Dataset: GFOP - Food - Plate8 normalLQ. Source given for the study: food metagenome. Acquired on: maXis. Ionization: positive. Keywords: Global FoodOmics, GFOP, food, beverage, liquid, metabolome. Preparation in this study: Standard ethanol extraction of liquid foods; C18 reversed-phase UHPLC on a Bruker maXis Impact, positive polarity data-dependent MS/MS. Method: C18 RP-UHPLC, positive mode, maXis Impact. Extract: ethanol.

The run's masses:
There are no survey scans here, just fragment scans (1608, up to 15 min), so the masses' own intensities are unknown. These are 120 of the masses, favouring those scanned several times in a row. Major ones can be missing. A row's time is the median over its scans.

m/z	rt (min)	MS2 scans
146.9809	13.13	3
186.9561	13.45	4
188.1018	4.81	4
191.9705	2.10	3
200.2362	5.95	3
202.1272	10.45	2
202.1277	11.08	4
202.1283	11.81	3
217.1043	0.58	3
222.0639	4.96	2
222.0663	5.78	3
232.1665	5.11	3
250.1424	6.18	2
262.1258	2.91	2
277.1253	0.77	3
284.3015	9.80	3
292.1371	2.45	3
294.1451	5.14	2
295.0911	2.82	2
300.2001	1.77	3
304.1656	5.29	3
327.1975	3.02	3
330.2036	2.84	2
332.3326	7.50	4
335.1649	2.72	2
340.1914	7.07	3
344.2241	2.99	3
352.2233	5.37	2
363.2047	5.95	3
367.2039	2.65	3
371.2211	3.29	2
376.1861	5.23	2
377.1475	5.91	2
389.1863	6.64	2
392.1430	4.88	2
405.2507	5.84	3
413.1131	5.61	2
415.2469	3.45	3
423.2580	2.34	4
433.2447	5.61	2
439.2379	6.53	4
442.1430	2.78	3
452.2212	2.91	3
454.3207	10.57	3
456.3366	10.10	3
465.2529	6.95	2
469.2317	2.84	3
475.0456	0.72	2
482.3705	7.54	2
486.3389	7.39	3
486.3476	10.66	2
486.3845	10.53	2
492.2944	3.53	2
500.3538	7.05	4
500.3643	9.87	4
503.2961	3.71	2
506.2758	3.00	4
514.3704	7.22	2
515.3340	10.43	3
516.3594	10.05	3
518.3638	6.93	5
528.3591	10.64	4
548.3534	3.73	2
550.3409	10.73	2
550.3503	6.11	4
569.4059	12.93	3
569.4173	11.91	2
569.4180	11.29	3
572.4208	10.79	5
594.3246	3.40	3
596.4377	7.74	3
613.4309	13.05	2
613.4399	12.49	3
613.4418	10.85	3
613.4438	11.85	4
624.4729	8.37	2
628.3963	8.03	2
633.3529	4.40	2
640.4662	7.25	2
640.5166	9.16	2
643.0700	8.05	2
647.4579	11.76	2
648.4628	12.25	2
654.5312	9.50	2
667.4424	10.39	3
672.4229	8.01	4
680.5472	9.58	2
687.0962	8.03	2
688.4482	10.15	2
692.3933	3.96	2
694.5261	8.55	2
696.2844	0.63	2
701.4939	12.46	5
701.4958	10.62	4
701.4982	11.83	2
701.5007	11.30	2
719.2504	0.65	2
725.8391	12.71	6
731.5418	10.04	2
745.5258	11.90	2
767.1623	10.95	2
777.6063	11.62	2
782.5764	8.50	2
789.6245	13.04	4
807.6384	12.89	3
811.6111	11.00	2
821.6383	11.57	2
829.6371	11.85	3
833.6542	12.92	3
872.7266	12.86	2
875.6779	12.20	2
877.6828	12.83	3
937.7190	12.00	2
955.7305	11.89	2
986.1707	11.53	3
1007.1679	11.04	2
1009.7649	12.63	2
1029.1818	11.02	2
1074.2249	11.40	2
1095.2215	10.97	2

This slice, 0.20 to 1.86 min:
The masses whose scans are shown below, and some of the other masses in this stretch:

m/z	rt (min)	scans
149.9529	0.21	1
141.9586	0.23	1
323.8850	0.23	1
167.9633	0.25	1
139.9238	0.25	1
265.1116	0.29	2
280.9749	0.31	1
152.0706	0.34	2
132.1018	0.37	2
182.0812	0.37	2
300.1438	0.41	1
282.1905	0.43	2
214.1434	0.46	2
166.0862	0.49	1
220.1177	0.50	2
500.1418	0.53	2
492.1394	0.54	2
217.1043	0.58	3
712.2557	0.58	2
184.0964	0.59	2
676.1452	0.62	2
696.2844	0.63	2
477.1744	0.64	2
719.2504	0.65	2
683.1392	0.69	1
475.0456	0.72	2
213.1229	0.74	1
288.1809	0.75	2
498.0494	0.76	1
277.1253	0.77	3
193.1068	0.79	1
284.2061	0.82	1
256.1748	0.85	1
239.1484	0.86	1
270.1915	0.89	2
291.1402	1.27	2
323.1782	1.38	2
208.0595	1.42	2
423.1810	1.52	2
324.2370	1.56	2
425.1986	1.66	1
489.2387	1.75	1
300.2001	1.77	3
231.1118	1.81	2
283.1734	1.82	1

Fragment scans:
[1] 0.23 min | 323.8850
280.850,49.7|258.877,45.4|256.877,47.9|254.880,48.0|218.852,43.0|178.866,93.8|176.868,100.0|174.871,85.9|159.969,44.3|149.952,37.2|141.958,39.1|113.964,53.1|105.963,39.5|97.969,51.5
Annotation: Likely inorganic or metal-containing ion.

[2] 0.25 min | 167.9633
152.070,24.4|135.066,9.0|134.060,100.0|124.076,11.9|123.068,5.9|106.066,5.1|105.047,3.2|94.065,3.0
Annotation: Formula: undetermined. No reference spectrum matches.

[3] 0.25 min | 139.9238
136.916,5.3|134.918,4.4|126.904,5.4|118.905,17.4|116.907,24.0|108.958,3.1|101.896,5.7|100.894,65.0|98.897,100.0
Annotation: Likely inorganic or metal-containing ion.

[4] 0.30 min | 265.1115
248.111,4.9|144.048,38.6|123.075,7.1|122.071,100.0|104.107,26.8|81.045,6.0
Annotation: [M]+, C12H17N4OS, Cc1ncc(C[n+]2csc(CCO)c2C)c(=N)[nH]1, Thiamine [level 2]. (Organoheterocyclic compounds / Diazines)

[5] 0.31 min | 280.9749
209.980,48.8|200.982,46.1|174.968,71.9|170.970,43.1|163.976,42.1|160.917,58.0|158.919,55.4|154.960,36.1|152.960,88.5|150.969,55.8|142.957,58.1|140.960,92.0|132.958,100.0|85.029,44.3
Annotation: Likely inorganic or metal-containing ion.

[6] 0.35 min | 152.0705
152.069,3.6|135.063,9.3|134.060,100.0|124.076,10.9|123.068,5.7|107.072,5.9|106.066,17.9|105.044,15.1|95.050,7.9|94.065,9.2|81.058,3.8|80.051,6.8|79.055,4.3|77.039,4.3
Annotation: Likely formula C8H9NO2 ([M+H]+, ion C8H10NO2+).

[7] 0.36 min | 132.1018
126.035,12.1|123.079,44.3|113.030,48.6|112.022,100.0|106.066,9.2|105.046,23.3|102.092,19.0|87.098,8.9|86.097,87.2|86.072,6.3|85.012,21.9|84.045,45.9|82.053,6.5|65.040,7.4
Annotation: Mass differences fit CH2O to 102.092, CH2O2 to 86.097. Likely formula C6H13NO2 ([M+H]+, ion C6H14NO2+). Much of the strong signal is not assigned to this ion.

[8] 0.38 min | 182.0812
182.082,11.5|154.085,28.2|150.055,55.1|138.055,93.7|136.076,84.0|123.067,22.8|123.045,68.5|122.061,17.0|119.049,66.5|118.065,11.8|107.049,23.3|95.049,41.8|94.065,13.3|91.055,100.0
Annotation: Composition C9H12NO3+; not identified further. Likely class: Carboxylic acids and derivatives.

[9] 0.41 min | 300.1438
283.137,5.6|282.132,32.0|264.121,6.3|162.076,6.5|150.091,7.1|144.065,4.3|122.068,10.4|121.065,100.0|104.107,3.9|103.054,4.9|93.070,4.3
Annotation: Likely formula C14H21NO6 ([M+H]+, ion C14H22NO6+).
Possible structures for C14H21NO6 [M+H]+ (probability):
- 0.06 Oc1ccc(CCNCC2(O)OCC(O)C(O)C2O)cc1 (in silico)
- 0.05 OCC1OC(O)(CNCCc2ccc(O)cc2)C(O)C1O (in silico)
- 0.89 not listed

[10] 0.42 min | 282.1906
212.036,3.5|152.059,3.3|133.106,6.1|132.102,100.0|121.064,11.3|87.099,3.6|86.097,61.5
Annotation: Fragments with one fitting formula: 86.097 C5H12N+. Ranked ion formulas (unconfirmed): C12H28NO6+ 0.56. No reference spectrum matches.

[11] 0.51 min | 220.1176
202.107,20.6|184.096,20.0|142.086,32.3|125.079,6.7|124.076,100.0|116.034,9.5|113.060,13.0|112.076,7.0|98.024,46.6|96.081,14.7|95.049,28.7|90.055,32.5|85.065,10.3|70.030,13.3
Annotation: Tentative: pantothenic acid (C9H17NO5, [M+H]+), CC(C)(CO)C(O)C(=O)NCCC(=O)O, or a close isomer. Compound class: Organooxygen compounds.

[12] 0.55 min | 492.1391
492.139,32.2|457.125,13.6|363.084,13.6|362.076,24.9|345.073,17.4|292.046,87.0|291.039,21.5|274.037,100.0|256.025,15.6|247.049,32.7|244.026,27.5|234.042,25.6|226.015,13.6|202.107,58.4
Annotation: Ranked ion formulas (unconfirmed): C16H32NO12P2+ 0.15. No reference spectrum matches.

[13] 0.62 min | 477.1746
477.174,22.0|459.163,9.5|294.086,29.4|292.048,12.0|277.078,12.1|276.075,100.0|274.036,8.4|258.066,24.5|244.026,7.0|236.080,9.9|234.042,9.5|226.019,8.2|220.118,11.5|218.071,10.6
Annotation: Ranked ion formulas (unconfirmed): C23H26N4NaO6+ 0.08. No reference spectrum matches.

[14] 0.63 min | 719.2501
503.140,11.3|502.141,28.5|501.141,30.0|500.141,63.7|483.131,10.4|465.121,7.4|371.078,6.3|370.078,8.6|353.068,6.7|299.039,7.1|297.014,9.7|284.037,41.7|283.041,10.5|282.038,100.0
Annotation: Ranked ion formulas (unconfirmed): C30H43N2O18+ 0.12. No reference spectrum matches.

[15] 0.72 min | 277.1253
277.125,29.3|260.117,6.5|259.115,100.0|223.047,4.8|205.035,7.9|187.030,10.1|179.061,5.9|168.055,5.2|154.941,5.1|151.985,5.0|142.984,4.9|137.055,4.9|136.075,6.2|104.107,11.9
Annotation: Mass differences fit H2O to 259.115. Fragments with one fitting formula: 104.107 C5H14NO+. Formula: undetermined. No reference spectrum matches.

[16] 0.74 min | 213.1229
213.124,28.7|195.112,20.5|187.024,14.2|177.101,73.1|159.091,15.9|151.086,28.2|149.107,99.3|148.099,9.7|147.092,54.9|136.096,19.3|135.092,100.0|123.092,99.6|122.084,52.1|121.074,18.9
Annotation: Likely formula C10H16N2O3 ([M+H]+, ion C10H17N2O3+). Likely class: Diazines.
Possible structures for C10H16N2O3 [M+H]+ (probability):
- 0.13 4-(5,6-dimethylpyrazin-2-yl)butane-1,2,3-triol, Cc1ncc(CC(O)C(O)CO)nc1C
- 0.06 Cc1cnc(C)c(CC(O)C(O)CO)n1 (in silico)
- 0.03 Cc1cnc(CC(O)C(O)CO)c(C)n1 (in silico)
- 0.78 not listed

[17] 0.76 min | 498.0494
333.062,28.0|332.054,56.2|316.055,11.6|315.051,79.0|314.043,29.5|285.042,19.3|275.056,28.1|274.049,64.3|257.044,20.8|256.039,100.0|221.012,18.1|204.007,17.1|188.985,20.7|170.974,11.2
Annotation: Ranked ion formulas (unconfirmed): C23H16NO10S+ 0.08. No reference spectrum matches.

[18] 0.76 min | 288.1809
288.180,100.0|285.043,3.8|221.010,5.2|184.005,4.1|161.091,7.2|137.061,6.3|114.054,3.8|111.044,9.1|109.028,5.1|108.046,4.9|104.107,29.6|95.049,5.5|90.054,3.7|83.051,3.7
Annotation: Tentative composition C14H26NO5+.

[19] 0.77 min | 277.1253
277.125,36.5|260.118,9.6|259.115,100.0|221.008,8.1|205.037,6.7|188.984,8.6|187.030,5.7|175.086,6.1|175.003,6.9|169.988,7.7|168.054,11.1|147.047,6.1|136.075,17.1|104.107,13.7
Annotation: Mass differences fit H2O to 259.115. Fragments with one fitting formula: 104.107 C5H14NO+. Formula: undetermined. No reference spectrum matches.

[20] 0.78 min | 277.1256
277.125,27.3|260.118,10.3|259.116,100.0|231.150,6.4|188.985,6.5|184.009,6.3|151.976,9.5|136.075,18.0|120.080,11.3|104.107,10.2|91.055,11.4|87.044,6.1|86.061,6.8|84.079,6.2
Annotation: Mass differences fit H2O to 259.116. Fragments with one fitting formula: 104.107 C5H14NO+, 91.055 C7H7+, 87.044 C4H7O2+. Formula: undetermined. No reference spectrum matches.

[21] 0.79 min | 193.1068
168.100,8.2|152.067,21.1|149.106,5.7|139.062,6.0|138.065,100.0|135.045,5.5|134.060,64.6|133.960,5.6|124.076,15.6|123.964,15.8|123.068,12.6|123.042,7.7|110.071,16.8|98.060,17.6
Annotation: Fragments with one fitting formula: 149.106 C9H13N2+, 138.065 C6H8N3O+. Formula: undetermined. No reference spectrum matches.

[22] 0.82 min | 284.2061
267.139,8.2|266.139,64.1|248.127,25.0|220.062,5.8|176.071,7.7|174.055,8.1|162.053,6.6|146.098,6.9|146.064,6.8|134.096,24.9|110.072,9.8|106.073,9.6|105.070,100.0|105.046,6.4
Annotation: Formula: undetermined. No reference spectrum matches.

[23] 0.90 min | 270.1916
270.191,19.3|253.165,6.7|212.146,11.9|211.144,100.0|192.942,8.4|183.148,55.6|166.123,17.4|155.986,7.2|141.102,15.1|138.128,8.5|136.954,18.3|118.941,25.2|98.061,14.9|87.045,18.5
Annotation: [M+H]+ of C12H23N5O2; a weak lead is cyclo(L-Leu-Arg), CC(C)CC1NC(=O)C(CCCNC(=N)N)NC1=O or something close to it. Likely class: Carboxylic acids and derivatives. This scan alone may not settle the call.

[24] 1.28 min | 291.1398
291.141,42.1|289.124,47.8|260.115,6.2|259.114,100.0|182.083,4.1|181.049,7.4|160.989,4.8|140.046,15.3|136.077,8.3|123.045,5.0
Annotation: Mass differences fit CH4O to 259.114. Formula: undetermined. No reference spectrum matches.

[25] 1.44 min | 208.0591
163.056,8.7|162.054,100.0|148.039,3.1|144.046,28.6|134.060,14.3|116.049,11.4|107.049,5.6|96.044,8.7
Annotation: Likely formula C10H9NO4 ([M+H]+, ion C10H10NO4+). Likely class: Indoles and derivatives.
Possible structures for C10H9NO4 [M+H]+ (probability):
- 0.14 2-(7-hydroxy-2-oxo-1,3-dihydroindol-3-yl)acetic acid, O=C(O)CC1C(=O)Nc2c(O)cccc21
- 0.05 2-(6-hydroxy-2-oxo-1,3-dihydroindol-3-yl)acetic acid, O=C(O)CC1C(=O)Nc2cc(O)ccc21
- 0.03 2-(5-hydroxy-2-oxo-1,3-dihydroindol-3-yl)acetic acid, O=C(O)CC1C(=O)Nc2ccc(O)cc21 (in silico)
- 0.78 not listed

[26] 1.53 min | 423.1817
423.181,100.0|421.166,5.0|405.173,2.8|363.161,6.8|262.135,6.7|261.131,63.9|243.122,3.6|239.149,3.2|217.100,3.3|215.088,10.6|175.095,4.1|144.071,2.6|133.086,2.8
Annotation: Mass differences fit C2H4O2 to 363.161. Ranked ion formulas (unconfirmed): C22H31O6S+ 0.11. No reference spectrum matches.

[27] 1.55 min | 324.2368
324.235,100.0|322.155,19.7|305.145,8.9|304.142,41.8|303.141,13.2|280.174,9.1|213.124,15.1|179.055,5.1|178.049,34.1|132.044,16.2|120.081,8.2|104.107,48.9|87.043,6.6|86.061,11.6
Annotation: Fragments with one fitting formula: 120.081 C8H10N+, 104.107 C5H14NO+. Formula: undetermined. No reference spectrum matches.

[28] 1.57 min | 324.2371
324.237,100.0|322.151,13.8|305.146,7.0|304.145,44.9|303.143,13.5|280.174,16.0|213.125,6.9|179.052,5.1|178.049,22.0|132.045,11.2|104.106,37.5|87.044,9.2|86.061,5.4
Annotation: Fragments with one fitting formula: 104.106 C5H14NO+, 87.044 C4H7O2+, 86.061 C4H8NO+. Formula: undetermined. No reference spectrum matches.

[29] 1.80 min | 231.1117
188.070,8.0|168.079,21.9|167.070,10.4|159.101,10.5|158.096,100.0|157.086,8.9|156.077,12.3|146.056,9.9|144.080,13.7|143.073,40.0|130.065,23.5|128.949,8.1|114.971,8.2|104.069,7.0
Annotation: Tentative composition C13H15N2O2+. This spectrum alone may not be enough to confirm it.
Possible structures for C13H14N2O2 [M+H]+ (probability):
- 0.39 Tetrahydroharman-3-carboxylic acid, CC1NC(C(=O)O)Cc2c1[nH]c1ccccc21
- 0.61 not listed

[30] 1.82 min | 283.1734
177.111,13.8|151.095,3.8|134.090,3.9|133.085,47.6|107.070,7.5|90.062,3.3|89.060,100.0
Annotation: Likely Hexaethylene glycol, OCCOCCOCCOCCOCCOCCO (C12H26O7, [M+H]+). Likely class: Organooxygen compounds.
Possible structures for C12H26O7 [M+H]+ (probability):
- 0.82 Hexaethylene glycol, OCCOCCOCCOCCOCCOCCO
- 0.18 not listed

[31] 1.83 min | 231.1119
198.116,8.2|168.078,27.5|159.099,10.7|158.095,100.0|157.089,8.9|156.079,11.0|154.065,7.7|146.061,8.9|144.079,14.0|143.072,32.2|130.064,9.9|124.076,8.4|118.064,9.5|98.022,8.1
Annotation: Mass differences fit C2H5NO2 to 156.079. Tentative composition C13H15N2O2+. This spectrum alone may not be enough to confirm it.

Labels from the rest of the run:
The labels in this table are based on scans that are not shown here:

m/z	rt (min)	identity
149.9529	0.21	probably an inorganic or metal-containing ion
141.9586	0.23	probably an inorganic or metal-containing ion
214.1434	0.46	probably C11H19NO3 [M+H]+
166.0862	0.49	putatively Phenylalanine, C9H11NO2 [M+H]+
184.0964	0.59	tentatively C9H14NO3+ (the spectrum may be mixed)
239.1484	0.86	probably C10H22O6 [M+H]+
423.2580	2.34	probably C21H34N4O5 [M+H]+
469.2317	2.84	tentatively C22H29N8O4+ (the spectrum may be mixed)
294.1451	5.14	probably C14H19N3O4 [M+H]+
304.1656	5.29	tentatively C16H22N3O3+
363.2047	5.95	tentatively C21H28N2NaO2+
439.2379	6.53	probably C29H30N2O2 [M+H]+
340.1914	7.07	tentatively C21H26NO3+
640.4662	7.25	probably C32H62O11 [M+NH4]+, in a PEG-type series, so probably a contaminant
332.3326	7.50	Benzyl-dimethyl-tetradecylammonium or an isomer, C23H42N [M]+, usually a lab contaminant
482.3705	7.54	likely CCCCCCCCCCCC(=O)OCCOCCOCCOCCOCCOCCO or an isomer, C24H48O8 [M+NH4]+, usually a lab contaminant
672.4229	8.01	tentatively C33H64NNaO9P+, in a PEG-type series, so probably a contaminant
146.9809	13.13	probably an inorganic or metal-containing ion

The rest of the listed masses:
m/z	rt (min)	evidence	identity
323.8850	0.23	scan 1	probably an inorganic or metal-containing ion
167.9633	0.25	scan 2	unknown
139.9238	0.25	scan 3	probably an inorganic or metal-containing ion
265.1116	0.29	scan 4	putatively Thiamine, C12H17N4OS [M]+
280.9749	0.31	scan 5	probably an inorganic or metal-containing ion
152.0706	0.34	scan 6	probably C8H9NO2 [M+H]+
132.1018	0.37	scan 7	probably C6H13NO2 [M+H]+ (the spectrum may be mixed)
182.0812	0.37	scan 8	C9H12NO3+
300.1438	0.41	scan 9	probably C14H21NO6 [M+H]+
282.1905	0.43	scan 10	unknown
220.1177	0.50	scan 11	tentatively pantothenic acid or an isomer, C9H17NO5 [M+H]+
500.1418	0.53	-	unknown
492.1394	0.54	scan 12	unknown
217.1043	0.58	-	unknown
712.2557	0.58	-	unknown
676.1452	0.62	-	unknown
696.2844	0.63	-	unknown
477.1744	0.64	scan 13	unknown
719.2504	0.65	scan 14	unknown
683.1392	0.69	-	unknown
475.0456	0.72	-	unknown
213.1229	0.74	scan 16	probably C10H16N2O3 [M+H]+
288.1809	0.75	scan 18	tentatively C14H26NO5+
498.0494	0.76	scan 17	unknown
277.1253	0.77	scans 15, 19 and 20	unknown
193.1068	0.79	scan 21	unknown
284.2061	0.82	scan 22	unknown
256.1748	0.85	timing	probably [M+NH4]+ of the molecule that gives 239.1484 (C10H22O6)
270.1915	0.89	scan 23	tentatively cyclo(L-Leu-Arg) or an isomer, C12H23N5O2 [M+H]+
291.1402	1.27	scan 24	unknown
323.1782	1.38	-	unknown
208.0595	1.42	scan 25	probably C10H9NO4 [M+H]+
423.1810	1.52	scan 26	unknown
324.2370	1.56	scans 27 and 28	unknown
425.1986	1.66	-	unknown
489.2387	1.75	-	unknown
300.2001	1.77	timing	probably [M+NH4]+ of the molecule that gives 283.1734 (likely Hexaethylene glycol), usually a lab contaminant
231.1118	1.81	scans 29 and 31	tentatively C13H15N2O2+
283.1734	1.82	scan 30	likely Hexaethylene glycol, C12H26O7 [M+H]+, usually a lab contaminant
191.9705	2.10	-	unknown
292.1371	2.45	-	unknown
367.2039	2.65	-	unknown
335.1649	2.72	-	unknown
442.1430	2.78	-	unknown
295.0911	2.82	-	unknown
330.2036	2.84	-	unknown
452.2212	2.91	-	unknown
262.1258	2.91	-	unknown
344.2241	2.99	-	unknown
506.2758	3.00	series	probably a PEG-type polymer or detergent, one of a series 44.026 Da apart in neutral mass
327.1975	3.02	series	probably a PEG-type polymer or detergent, one of a series 44.026 Da apart in neutral mass
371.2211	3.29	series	probably a PEG-type polymer or detergent, one of a series 44.026 Da apart in neutral mass
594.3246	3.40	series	probably a PEG-type polymer or detergent, one of a series 44.026 Da apart in neutral mass
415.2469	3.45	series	probably a PEG-type polymer or detergent, one of a series 44.026 Da apart in neutral mass
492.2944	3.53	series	probably a PEG-type polymer or detergent, one of a series 44.026 Da apart in neutral mass
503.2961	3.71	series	probably a PEG-type polymer or detergent, one of a series 44.026 Da apart in neutral mass
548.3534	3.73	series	probably a PEG-type polymer or detergent, one of a series 44.026 Da apart in neutral mass
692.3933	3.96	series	probably a PEG-type polymer or detergent, one of a series 44.026 Da apart in neutral mass
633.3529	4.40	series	probably a PEG-type polymer or detergent, one of a series 44.026 Da apart in neutral mass
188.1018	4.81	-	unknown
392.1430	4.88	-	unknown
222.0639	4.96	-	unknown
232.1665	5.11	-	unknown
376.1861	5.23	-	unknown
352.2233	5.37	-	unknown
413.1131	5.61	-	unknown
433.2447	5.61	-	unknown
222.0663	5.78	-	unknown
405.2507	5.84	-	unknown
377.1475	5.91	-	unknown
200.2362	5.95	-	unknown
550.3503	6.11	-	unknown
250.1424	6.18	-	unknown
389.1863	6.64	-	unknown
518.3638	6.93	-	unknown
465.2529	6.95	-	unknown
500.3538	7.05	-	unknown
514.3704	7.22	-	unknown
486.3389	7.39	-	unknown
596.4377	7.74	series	probably a PEG-type polymer or detergent, one of a series 44.026 Da apart in neutral mass
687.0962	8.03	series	probably a PEG-type polymer or detergent, one of a series 44.026 Da apart in neutral mass
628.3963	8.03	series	probably a PEG-type polymer or detergent, one of a series 44.026 Da apart in neutral mass
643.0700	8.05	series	probably a PEG-type polymer or detergent, one of a series 44.026 Da apart in neutral mass
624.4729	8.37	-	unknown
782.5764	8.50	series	probably a PEG-type polymer or detergent, one of a series 44.026 Da apart in neutral mass
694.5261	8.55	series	probably a PEG-type polymer or detergent, one of a series 44.026 Da apart in neutral mass
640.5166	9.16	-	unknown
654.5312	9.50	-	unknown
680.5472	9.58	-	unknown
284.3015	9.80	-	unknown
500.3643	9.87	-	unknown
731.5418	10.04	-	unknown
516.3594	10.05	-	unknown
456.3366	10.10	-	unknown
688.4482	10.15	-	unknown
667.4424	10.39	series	probably a PEG-type polymer or detergent, one of a series 44.026 Da apart in neutral mass
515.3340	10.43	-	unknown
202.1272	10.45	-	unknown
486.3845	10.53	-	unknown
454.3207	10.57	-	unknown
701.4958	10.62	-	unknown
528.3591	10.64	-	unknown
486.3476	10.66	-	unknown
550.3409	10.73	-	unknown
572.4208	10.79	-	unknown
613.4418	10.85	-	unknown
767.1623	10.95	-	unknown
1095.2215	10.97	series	probably a PEG-type polymer or detergent, one of a series 44.026 Da apart in neutral mass
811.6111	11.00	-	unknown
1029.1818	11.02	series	probably a PEG-type polymer or detergent, one of a series 44.026 Da apart in neutral mass
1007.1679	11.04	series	probably a PEG-type polymer or detergent, one of a series 44.026 Da apart in neutral mass
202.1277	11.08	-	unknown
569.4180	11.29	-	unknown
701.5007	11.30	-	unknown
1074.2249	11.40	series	probably a PEG-type polymer or detergent, one of a series 44.026 Da apart in neutral mass
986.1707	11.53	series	probably a PEG-type polymer or detergent, one of a series 44.026 Da apart in neutral mass
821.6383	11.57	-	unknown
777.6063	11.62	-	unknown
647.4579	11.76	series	probably a PEG-type polymer or detergent, one of a series 44.026 Da apart in neutral mass
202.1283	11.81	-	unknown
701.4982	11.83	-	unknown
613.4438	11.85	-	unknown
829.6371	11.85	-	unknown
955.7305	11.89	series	probably a PEG-type polymer or detergent, one of a series 44.026 Da apart in neutral mass
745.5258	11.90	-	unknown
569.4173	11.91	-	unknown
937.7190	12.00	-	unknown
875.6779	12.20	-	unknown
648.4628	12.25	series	probably a PEG-type polymer or detergent, one of a series 44.026 Da apart in neutral mass
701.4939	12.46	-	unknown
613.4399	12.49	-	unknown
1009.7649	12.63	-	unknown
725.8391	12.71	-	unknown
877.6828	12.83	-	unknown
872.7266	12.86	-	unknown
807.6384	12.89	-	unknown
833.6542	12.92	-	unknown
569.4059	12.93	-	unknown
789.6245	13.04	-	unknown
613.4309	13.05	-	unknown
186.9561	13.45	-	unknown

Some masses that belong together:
- At 0.86 min, 2 masses probably come from one molecule, C10H22O6: 239.1484 [M+H]+ and 256.1748 [M+NH4]+.
- At 1.82 min, 2 masses probably come from one molecule, likely Hexaethylene glycol (C12H26O7), usually a lab contaminant: 283.1734 [M+H]+ and 300.2001 [M+NH4]+.